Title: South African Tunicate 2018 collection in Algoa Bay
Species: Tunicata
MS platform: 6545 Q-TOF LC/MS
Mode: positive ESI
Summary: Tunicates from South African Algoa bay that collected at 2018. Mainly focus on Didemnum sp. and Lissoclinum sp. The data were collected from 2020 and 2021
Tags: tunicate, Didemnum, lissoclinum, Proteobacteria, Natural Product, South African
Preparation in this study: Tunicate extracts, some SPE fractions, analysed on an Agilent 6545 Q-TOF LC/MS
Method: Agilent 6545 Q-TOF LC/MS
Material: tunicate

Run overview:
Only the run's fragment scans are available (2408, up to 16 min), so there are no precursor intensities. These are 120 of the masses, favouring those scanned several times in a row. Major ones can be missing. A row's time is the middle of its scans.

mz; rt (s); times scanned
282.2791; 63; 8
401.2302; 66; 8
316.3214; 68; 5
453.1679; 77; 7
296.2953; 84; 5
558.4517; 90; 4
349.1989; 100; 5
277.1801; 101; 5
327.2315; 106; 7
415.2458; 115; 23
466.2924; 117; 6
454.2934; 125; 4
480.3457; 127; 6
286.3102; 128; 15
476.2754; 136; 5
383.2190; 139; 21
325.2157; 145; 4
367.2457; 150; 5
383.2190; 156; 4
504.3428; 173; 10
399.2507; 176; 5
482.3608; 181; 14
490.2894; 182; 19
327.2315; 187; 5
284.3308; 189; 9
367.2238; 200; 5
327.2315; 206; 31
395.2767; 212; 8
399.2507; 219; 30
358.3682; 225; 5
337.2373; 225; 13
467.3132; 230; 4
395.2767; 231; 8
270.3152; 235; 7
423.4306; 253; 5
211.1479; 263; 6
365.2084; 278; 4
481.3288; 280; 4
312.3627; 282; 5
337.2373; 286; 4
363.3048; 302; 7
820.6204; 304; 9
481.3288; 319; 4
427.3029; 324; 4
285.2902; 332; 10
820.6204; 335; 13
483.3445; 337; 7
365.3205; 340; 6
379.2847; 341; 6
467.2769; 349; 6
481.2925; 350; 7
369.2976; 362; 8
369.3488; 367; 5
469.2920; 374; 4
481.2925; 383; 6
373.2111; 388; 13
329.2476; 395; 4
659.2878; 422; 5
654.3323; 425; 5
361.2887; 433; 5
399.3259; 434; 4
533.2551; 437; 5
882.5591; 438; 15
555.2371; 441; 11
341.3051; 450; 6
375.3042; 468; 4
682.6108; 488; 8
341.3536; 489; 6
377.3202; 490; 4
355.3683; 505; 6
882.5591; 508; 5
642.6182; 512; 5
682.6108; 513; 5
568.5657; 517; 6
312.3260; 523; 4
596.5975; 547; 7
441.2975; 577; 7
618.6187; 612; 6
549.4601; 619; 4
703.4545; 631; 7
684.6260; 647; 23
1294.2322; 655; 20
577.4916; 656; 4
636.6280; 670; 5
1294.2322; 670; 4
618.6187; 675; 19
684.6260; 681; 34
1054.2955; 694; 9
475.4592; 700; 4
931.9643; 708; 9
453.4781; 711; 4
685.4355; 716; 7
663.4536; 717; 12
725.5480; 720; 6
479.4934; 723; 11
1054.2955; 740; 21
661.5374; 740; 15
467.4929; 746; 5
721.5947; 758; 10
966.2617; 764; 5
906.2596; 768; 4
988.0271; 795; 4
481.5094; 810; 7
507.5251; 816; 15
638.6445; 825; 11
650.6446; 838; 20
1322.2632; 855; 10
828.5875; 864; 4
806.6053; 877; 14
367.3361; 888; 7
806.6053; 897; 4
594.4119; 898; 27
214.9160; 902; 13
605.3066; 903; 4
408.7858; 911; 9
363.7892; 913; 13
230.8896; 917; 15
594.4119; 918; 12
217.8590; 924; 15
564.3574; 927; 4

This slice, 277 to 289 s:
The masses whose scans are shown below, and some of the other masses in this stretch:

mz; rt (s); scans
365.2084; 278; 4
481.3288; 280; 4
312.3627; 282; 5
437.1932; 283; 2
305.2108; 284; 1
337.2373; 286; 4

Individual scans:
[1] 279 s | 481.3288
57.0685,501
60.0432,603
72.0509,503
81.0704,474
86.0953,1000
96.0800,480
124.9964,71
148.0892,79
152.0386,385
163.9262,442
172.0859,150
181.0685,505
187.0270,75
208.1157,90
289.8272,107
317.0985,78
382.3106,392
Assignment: Small ions: 172.0859 C10H10N3+, 96.0800 C6H10N+, 81.0704 C6H9+. No confident formula. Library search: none.

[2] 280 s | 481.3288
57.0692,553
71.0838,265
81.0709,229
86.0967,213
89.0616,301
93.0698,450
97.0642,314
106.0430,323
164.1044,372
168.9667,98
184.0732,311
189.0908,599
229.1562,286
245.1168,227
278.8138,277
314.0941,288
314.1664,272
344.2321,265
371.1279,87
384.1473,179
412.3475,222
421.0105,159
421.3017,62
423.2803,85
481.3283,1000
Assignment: Small ions: 93.0698 C7H9+, 86.0967 C5H12N+, 57.0692 C4H9+. No confident formula. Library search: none.

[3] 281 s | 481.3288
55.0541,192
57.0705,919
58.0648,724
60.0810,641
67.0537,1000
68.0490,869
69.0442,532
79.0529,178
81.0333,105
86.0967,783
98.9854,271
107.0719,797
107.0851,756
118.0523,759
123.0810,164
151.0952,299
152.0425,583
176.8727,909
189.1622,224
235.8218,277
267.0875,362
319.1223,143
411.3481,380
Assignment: Small ions: 107.0851 C8H11+, 86.0967 C5H12N+, 68.0490 C4H6N+, 67.0537 C5H7+, 57.0705 C4H9+. Often a marker: 86.0967 (leucine or isoleucine immonium); isomers are possible. No confident formula. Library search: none.

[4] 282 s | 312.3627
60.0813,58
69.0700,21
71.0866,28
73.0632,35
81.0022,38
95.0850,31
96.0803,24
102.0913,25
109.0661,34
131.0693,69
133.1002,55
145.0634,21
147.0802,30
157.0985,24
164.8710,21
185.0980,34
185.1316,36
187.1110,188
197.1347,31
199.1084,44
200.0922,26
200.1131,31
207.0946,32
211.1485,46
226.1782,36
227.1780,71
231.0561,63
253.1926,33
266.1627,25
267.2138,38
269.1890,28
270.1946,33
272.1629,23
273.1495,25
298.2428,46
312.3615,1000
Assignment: Tentative composition C21H46N+. A better scan would help confirm this.

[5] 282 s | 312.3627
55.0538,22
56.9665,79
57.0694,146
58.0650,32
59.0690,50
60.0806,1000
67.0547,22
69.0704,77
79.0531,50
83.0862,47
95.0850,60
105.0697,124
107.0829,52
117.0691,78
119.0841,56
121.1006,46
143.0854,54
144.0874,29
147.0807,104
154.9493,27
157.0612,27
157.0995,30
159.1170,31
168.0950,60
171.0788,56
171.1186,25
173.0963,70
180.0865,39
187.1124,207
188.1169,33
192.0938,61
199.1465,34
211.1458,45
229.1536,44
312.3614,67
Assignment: Tentative composition C21H46N+.

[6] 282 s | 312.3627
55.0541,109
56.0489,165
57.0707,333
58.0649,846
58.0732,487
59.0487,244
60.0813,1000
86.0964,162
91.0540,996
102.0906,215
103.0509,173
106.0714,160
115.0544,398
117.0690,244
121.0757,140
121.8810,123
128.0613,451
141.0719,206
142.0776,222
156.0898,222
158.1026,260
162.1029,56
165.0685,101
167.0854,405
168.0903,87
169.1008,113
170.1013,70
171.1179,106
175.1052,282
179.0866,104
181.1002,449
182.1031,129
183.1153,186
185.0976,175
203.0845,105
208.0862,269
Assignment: Tentative composition C21H46N+.

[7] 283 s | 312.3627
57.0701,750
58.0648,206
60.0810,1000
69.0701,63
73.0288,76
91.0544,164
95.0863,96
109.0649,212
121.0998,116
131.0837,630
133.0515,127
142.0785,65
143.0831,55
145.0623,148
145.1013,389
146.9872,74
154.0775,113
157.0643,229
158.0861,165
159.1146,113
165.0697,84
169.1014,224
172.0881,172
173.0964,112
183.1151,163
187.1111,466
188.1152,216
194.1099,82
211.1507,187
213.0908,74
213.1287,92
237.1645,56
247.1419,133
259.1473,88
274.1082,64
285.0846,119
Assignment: Tentative composition C21H46N+. Some main peaks are unassigned, so the spectrum may be mixed.

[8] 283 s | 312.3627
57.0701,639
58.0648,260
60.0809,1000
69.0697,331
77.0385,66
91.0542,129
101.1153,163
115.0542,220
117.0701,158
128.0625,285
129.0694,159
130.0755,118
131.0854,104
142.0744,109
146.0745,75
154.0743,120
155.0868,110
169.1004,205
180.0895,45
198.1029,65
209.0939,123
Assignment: Assigned ions: 69.0697 C5H9+, 60.0809 C3H10N+, 58.0648 C3H8N+, 57.0701 C4H9+. Composition C21H46N+; not identified further.

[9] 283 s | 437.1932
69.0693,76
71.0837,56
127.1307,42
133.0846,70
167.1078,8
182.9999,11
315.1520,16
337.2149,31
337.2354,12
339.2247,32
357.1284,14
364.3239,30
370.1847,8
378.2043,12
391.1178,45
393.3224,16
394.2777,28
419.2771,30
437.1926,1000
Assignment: Tentative composition C24H30NaO6+. A better scan would help confirm this.

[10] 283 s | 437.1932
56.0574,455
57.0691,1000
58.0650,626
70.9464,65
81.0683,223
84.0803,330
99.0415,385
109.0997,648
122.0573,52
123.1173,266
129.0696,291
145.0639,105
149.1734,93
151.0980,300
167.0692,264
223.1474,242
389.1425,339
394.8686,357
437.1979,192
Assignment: Small ions: 129.0696 C10H9+, 123.1173 C9H15+, 84.0803 C5H10N+, 58.0650 C3H8N+, 57.0691 C4H9+. Often a marker: 84.0803 (lysine or pipecolate immonium); isomers are possible. No confident formula. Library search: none.

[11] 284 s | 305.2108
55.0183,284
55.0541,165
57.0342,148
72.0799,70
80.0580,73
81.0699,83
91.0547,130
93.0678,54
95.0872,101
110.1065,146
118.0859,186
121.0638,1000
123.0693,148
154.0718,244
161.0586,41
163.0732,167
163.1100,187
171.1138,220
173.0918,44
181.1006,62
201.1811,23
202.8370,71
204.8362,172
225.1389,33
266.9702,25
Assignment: Fragment formulas: 121.0638 C8H9O+, 57.0342 C3H5O+, 55.0541 C4H7+, 55.0183 C3H3O+. C19H29O3+; most likely C19H28O3 as [M+H]+. No structure assigned.

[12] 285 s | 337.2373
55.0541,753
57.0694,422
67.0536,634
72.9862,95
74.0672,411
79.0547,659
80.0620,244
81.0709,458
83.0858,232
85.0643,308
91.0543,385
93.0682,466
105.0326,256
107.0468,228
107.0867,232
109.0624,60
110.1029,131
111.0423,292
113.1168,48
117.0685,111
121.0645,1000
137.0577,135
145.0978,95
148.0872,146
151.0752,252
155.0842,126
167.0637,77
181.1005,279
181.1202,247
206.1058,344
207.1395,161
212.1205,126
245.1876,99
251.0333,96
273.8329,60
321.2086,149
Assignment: Composition C20H33O4+; not identified further.

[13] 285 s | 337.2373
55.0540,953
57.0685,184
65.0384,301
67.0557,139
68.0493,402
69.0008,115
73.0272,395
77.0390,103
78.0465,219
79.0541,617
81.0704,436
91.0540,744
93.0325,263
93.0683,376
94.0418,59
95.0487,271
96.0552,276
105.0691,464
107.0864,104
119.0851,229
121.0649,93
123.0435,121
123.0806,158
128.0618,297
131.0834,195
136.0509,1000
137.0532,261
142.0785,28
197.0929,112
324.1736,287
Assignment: Assigned product ions: 105.0691 C8H9+, 91.0540 C7H7+, 79.0541 C6H7+, 55.0540 C4H7+. Composition C20H33O4+; not identified further.

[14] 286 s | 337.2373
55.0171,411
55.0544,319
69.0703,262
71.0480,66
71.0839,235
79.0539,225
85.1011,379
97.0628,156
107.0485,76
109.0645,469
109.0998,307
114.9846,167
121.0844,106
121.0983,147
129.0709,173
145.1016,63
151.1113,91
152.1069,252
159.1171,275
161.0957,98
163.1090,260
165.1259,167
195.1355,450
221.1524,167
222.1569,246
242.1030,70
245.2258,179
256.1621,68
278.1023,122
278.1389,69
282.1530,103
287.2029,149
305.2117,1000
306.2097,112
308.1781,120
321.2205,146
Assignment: Assigned product ions: 305.2117 C19H29O3+, 109.0645 C7H9O+, 55.0171 C3H3O+. Composition C20H33O4+; not identified further.

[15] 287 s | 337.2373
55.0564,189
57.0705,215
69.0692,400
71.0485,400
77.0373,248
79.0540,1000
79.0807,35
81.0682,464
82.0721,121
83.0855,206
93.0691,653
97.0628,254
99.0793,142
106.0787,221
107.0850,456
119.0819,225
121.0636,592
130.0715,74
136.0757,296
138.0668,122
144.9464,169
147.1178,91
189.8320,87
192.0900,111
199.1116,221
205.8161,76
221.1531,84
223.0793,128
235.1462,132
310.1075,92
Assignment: Composition C20H33O4+; not identified further.

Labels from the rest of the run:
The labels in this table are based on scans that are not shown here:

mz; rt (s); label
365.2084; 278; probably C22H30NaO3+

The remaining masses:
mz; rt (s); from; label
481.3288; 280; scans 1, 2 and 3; unassigned
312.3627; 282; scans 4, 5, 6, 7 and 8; tentatively C21H46N+
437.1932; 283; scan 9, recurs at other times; tentatively C24H30NaO6+ (perhaps background, or a peak's tail)
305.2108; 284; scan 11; probably C19H28O3 [M+H]+
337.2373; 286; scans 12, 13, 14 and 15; C20H33O4+